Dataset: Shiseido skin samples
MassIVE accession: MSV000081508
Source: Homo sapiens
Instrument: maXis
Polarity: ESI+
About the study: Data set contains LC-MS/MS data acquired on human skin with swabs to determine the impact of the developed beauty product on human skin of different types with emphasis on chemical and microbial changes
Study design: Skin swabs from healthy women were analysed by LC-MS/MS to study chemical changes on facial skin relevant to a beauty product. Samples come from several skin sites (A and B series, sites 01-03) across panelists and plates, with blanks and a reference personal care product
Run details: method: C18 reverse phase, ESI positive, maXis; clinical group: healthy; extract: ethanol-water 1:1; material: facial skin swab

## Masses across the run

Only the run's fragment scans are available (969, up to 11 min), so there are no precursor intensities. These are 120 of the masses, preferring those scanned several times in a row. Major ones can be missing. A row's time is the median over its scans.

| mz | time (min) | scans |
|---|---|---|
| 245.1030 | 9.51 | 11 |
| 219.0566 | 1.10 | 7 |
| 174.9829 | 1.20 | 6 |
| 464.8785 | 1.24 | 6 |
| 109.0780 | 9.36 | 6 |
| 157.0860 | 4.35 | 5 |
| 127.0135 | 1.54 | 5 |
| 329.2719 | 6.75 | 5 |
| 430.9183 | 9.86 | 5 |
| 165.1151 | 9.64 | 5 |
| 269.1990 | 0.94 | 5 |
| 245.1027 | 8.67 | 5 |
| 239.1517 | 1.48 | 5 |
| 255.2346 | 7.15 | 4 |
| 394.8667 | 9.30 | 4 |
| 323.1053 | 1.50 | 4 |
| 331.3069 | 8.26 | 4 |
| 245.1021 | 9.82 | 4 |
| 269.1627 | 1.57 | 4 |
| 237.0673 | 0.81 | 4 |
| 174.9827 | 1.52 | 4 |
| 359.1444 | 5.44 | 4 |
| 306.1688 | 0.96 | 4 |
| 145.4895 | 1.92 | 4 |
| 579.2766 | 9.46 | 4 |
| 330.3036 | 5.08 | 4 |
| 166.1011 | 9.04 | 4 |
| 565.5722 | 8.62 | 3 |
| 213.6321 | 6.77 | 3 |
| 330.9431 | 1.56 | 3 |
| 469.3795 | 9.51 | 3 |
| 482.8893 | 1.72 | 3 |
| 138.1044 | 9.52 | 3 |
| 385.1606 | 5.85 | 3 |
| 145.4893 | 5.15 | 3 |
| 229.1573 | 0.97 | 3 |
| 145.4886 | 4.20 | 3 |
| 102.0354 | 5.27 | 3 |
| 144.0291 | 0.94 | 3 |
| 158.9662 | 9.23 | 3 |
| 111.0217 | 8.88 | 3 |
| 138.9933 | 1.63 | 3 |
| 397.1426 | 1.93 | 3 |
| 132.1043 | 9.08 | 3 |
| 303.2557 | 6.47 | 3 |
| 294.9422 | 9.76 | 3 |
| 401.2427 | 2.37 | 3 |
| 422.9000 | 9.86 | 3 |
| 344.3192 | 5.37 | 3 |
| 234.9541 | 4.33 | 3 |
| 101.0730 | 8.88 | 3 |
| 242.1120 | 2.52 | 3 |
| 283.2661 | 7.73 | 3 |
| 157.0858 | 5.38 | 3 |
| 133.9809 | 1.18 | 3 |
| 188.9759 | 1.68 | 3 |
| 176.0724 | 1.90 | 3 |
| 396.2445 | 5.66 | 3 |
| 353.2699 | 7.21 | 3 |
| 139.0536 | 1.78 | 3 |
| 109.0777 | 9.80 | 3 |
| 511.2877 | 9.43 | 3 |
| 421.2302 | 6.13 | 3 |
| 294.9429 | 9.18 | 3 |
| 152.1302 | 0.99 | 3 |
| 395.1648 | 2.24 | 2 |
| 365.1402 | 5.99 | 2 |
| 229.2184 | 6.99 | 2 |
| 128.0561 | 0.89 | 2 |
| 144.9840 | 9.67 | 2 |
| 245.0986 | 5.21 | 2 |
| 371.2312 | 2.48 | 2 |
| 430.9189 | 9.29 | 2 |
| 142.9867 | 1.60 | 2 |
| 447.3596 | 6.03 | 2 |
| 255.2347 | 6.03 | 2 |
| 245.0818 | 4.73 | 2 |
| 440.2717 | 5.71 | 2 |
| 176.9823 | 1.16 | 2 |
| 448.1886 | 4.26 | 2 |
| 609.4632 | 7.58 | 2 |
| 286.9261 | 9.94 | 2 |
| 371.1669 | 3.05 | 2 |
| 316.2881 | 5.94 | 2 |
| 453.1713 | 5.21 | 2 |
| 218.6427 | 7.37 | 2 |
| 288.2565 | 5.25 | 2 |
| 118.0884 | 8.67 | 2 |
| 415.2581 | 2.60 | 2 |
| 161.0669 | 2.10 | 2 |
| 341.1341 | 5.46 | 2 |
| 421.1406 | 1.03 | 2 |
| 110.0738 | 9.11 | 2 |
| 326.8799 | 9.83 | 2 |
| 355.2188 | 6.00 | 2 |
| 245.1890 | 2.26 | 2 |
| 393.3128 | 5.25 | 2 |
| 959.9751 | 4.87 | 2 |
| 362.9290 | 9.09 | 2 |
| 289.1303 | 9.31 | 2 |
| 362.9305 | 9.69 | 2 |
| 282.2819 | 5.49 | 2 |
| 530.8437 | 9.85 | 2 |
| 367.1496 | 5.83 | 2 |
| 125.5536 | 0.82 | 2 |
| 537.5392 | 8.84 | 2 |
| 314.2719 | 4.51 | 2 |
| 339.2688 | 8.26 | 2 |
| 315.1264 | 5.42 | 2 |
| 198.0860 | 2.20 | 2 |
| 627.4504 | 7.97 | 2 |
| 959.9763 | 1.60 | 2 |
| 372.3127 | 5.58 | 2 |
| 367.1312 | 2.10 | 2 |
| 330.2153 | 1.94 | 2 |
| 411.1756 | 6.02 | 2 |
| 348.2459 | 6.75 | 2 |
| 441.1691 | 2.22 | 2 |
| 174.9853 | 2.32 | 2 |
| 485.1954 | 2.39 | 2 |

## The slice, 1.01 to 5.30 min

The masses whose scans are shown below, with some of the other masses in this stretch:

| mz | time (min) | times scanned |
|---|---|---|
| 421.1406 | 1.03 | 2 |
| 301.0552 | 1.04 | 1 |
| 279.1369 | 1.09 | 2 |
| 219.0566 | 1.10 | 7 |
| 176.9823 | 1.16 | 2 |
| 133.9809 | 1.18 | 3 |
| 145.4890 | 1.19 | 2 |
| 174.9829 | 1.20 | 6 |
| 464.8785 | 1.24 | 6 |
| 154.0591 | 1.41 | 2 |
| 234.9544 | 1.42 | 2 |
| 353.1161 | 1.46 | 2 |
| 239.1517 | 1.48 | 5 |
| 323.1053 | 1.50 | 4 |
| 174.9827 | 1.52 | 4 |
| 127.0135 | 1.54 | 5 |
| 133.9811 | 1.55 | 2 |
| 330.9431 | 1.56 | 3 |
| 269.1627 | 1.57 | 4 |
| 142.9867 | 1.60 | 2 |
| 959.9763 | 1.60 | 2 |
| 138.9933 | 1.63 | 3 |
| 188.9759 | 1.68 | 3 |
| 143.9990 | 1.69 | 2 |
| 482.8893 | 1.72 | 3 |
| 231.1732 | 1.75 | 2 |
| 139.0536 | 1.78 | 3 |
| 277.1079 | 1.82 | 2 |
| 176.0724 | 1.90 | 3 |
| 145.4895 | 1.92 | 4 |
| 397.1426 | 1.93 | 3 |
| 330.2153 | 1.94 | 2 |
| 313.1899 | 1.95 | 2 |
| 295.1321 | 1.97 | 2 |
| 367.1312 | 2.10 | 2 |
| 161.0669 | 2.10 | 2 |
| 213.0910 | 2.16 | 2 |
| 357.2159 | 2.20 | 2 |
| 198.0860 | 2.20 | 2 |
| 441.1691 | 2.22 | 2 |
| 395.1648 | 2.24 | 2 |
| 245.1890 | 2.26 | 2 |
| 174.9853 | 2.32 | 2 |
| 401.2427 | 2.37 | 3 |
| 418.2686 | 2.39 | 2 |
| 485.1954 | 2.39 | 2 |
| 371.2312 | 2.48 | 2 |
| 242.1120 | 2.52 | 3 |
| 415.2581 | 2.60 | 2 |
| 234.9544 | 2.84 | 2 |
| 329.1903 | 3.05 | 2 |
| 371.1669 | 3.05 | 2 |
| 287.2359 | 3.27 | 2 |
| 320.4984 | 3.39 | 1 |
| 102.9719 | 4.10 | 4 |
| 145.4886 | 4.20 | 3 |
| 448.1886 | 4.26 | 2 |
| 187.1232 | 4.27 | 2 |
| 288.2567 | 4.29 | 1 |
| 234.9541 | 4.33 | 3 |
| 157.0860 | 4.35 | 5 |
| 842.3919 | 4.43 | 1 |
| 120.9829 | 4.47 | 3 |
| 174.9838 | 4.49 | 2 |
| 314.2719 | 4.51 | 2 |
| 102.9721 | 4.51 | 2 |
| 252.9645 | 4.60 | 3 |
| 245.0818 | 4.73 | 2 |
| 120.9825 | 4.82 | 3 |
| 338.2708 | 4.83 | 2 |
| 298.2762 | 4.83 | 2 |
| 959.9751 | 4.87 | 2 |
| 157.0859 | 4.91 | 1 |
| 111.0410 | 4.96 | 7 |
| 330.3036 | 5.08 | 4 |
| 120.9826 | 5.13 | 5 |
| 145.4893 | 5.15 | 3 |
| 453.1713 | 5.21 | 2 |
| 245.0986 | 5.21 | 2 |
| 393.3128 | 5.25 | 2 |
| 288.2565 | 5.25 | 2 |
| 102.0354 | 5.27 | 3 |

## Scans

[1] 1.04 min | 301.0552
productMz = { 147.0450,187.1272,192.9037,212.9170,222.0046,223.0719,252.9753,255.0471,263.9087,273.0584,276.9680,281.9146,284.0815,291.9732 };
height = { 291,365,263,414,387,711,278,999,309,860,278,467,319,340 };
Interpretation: Tentative composition C16H10N2NaO3+. This ion alone may not settle the call. Some main peaks are unassigned, so the spectrum may be mixed.

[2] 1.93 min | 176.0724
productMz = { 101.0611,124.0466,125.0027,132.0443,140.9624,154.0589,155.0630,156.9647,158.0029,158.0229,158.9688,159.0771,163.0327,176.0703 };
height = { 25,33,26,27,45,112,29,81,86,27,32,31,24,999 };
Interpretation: Not annotated.

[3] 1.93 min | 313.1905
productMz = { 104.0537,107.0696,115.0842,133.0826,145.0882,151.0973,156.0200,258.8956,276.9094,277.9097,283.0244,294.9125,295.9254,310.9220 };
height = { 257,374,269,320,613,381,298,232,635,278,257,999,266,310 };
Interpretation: By mass alone: 107.0696 C4H11O3+.

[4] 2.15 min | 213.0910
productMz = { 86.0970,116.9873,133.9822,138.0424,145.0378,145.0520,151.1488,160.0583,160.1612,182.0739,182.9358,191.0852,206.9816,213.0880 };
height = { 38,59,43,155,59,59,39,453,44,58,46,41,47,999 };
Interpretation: By mass alone: 86.0970 C5H12N+.

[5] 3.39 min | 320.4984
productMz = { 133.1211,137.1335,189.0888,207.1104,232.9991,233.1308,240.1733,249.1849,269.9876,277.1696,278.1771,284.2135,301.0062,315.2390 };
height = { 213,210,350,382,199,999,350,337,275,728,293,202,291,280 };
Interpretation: No annotation.

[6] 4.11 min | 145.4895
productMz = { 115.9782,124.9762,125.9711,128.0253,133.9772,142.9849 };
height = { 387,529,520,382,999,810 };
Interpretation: Reads as inorganic or metal-containing ion.

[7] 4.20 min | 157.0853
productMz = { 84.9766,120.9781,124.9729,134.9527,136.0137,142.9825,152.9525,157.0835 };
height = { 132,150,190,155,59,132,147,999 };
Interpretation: Tentative composition C6H14NaO3+. A better scan would help confirm this.

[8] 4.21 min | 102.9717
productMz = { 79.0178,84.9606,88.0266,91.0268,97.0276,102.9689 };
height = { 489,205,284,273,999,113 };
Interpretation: Reads as inorganic or metal-containing ion. A better scan would help confirm this.

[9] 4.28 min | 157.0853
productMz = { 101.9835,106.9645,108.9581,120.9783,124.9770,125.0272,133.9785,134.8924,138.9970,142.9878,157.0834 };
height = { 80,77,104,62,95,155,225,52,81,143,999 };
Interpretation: Tentative composition C6H14NaO3+. A better scan would help confirm this.

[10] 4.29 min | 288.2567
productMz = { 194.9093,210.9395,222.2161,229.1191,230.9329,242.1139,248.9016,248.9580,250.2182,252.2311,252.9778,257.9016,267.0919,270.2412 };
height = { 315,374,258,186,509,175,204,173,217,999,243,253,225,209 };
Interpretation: Tentative composition C16H34NO3+. A better scan would help confirm this. Some main peaks are unassigned, so the spectrum may be mixed.

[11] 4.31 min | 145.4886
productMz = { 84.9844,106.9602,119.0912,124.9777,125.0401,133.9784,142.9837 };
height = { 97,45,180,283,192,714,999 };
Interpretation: Reads as inorganic or metal-containing ion.

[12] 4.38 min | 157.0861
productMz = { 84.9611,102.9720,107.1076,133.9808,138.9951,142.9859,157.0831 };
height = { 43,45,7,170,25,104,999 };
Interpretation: Reads as inorganic or metal-containing ion.

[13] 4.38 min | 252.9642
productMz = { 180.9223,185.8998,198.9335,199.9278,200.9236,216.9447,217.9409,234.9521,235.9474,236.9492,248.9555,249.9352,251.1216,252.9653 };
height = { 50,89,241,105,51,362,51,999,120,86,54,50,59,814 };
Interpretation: Reads as inorganic or metal-containing ion.

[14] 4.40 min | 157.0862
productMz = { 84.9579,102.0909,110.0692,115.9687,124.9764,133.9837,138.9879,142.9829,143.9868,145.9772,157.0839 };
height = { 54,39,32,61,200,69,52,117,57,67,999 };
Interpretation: Reads as inorganic or metal-containing ion. A better scan would help confirm this.

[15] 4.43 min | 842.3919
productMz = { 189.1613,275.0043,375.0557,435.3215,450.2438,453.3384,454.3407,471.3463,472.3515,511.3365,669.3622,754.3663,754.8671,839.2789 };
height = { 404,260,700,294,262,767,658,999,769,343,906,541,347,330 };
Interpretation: No annotation.

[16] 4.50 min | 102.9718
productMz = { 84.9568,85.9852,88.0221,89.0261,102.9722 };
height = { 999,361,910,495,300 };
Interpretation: Reads as inorganic or metal-containing ion. A better scan would help confirm this.

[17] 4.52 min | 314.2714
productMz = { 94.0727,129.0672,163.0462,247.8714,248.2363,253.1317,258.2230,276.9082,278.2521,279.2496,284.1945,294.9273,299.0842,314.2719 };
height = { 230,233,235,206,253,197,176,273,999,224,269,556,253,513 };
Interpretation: Tentative composition C18H36NO3+. A better scan would help confirm this. Some main peaks are unassigned, so the spectrum may be mixed.

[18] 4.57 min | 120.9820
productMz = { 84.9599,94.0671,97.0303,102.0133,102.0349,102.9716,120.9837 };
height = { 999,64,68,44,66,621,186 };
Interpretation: Reads as inorganic or metal-containing ion. A better scan would help confirm this.

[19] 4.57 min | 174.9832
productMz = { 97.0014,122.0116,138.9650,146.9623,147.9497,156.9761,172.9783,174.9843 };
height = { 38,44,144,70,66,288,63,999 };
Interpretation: Reads as inorganic or metal-containing ion. A better scan would help confirm this.

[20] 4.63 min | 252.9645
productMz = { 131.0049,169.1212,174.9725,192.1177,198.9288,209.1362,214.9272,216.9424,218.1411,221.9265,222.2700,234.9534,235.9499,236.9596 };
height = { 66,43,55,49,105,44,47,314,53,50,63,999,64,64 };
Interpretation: Reads as inorganic or metal-containing ion.

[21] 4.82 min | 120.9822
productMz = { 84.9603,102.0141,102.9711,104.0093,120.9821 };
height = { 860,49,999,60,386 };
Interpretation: Reads as inorganic or metal-containing ion. A better scan would help confirm this.

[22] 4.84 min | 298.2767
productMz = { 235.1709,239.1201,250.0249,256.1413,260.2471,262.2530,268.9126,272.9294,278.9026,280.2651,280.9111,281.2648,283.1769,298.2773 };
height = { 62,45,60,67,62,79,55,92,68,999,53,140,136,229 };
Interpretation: Tentative composition C18H36NO2+.
Candidates for C18H35NO2 [M+H]+, with the chance of each: Cassine, CC(=O)CCCCCCCCCCC1CCC(O)C(C)N1 13%; none of these 87%
Fragment ions: 262.2530: C18H32N+ (2 H2O lost); 280.2651: C18H34NO+ (H2O lost); 298.2773: C18H36NO2+ precursor

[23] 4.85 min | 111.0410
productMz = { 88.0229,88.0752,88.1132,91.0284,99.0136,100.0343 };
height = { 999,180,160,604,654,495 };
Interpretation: No confident match or formula.

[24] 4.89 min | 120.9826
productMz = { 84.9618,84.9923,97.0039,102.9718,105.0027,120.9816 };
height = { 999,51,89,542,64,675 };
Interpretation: Reads as inorganic or metal-containing ion. A better scan would help confirm this.

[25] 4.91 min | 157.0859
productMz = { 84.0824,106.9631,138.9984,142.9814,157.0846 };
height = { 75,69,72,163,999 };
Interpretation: Reads as inorganic or metal-containing ion. A better scan would help confirm this.

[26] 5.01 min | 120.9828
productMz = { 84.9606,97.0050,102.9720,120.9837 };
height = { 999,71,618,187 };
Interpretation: Reads as inorganic or metal-containing ion. A better scan would help confirm this.

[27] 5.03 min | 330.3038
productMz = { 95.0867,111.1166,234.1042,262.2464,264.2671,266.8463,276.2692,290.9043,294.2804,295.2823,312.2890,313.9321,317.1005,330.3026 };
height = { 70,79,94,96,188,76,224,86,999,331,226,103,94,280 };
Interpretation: Tentative composition C19H40NO3+. A better scan would help confirm this.
Fragment ions: 95.0867: C7H11+; 111.1166: C8H15+; 264.2671: C18H34N+; 276.2692: C19H34N+ (3 H2O lost); 294.2804: C19H36NO+ (2 H2O lost); 312.2890: C19H38NO2+ (H2O lost); 330.3026: C19H40NO3+ precursor

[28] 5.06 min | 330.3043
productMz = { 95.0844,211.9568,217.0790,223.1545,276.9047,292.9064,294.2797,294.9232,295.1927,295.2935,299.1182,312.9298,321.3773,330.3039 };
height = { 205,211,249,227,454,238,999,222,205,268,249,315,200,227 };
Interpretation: Tentative composition C19H40NO3+. A better scan would help confirm this. Some main peaks are unassigned, so the spectrum may be mixed.

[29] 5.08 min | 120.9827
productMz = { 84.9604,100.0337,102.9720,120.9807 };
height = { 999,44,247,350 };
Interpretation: Reads as inorganic or metal-containing ion. A better scan would help confirm this.

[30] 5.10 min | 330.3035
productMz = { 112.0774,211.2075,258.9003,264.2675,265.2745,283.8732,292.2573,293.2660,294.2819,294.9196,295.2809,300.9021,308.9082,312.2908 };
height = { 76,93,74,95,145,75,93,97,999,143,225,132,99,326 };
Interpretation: Tentative composition C19H40NO3+.
Fragment ions: 112.0774: C6H10NO+; 211.2075: C14H27O+; 264.2675: C18H34N+; 294.2819: C19H36NO+ (2 H2O lost); 312.2908: C19H38NO2+ (H2O lost)

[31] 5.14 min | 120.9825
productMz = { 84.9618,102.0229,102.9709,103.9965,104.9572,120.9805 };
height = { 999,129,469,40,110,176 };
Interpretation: Reads as inorganic or metal-containing ion. A better scan would help confirm this.

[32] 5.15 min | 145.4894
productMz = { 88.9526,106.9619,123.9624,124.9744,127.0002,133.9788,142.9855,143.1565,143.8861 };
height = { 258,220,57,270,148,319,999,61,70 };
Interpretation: Reads as inorganic or metal-containing ion.

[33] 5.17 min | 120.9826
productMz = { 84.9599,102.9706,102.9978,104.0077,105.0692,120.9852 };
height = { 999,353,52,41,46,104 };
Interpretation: Reads as inorganic or metal-containing ion. A better scan would help confirm this.

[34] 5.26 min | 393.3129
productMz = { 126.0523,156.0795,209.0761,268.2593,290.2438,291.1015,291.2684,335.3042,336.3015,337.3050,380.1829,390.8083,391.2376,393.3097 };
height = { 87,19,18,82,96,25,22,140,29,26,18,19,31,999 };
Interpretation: Tentatively Myristamidopropyl betaine, CCCCCCCCCCCCCC(=O)NCCC[N+](C)(C)CC(=O)[O-] or a related isomer (C21H42N2O3, [M+Na]+). Likely class: Carboxylic acids and derivatives. A better scan would help confirm this.
Fragment ions: 126.0523: C4H9NNaO2+; 290.2438: C17H33NNaO+; 337.3050: C20H42NaO2+ (CN2O lost); 393.3097: C21H42N2NaO3+ precursor

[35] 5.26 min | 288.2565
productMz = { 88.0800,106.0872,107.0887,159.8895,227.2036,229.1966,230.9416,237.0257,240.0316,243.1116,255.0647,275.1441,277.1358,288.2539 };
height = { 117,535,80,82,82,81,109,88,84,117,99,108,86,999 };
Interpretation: Tentative composition C16H34NO3+. A better scan would help confirm this.

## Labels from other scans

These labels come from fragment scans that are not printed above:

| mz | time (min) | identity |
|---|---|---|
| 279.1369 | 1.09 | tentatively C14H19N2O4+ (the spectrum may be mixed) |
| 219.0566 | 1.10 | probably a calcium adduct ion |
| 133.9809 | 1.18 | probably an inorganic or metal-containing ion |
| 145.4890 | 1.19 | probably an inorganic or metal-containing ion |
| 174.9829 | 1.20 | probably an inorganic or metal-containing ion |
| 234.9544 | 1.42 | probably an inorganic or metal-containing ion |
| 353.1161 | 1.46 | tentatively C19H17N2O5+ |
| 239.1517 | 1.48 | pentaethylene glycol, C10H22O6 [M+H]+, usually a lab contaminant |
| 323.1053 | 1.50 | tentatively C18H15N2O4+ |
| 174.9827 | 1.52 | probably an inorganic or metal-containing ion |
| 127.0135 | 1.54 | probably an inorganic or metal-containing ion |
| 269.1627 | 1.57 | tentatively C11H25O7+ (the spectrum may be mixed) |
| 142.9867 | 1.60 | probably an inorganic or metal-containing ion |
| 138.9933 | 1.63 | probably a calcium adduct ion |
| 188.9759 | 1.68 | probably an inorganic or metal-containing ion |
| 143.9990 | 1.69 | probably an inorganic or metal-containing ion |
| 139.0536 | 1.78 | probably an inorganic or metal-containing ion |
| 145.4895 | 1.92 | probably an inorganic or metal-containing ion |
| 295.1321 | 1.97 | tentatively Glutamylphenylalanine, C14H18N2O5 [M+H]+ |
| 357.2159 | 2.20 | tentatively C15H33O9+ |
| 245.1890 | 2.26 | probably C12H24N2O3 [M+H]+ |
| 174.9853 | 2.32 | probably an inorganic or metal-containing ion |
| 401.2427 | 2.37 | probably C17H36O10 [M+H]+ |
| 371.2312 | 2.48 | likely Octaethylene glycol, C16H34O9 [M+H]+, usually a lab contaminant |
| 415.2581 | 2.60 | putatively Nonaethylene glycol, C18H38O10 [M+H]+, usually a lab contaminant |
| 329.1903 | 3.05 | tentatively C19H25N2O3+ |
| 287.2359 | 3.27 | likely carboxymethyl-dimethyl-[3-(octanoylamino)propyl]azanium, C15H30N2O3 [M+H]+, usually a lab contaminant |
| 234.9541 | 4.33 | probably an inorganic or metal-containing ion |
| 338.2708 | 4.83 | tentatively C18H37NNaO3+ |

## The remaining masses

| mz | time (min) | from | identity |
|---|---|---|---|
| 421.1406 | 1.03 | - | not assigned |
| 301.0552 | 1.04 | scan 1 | tentatively C16H10N2NaO3+ (the spectrum may be mixed) |
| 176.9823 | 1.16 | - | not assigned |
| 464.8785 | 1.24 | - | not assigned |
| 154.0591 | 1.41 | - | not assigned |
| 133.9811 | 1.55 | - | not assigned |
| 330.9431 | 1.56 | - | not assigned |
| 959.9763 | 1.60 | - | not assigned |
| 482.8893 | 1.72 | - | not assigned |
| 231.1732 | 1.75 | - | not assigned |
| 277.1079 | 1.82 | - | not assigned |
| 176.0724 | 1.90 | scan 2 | not assigned |
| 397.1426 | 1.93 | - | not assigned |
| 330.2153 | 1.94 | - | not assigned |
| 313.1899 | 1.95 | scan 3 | not assigned |
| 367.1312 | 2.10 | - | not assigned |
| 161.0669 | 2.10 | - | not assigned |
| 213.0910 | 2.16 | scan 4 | not assigned |
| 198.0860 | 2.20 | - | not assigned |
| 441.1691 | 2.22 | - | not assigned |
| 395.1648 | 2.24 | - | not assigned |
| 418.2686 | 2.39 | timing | probably [M+NH4]+ of the molecule that gives 401.2427 (C17H36O10) |
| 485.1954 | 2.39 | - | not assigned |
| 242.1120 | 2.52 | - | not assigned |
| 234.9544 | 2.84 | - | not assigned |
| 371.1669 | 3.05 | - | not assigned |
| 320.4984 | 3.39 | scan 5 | not assigned |
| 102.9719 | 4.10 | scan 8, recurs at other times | probably an inorganic or metal-containing ion (perhaps background, or a peak's tail) |
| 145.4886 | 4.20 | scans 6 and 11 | probably an inorganic or metal-containing ion |
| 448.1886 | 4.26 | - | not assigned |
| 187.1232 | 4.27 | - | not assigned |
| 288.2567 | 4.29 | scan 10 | tentatively C16H34NO3+ (the spectrum may be mixed) |
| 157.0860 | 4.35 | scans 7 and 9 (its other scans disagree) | tentatively C6H14NaO3+ |
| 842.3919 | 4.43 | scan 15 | not assigned |
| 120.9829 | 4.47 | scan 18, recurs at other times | probably an inorganic or metal-containing ion (perhaps background, or a peak's tail) |
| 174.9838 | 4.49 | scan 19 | probably an inorganic or metal-containing ion |
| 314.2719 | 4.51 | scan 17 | tentatively C18H36NO3+ (the spectrum may be mixed) |
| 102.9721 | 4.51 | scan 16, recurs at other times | probably an inorganic or metal-containing ion (perhaps background, or a peak's tail) |
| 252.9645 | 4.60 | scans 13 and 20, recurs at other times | probably an inorganic or metal-containing ion (perhaps background, or a peak's tail) |
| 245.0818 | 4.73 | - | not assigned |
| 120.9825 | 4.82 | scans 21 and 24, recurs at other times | probably an inorganic or metal-containing ion (perhaps background, or a peak's tail) |
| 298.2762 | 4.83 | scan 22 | tentatively C18H36NO2+ |
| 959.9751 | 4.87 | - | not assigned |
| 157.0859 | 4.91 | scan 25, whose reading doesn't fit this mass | not assigned |
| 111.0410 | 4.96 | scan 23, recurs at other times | not assigned (perhaps background, or a peak's tail) |
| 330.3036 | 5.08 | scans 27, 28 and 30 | tentatively C19H40NO3+ |
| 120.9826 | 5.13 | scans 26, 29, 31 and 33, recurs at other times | probably an inorganic or metal-containing ion (perhaps background, or a peak's tail) |
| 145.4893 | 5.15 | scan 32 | probably an inorganic or metal-containing ion |
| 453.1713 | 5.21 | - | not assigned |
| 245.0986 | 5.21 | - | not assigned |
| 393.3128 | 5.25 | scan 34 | tentatively Myristamidopropyl betaine or an isomer, C21H42N2O3 [M+Na]+, usually a lab contaminant |
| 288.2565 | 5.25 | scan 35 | tentatively C16H34NO3+ |
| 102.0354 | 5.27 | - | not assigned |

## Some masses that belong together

- At 2.37 min, 2 masses probably come from one molecule, C17H36O10: 401.2427 [M+H]+ and 418.2686 [M+NH4]+.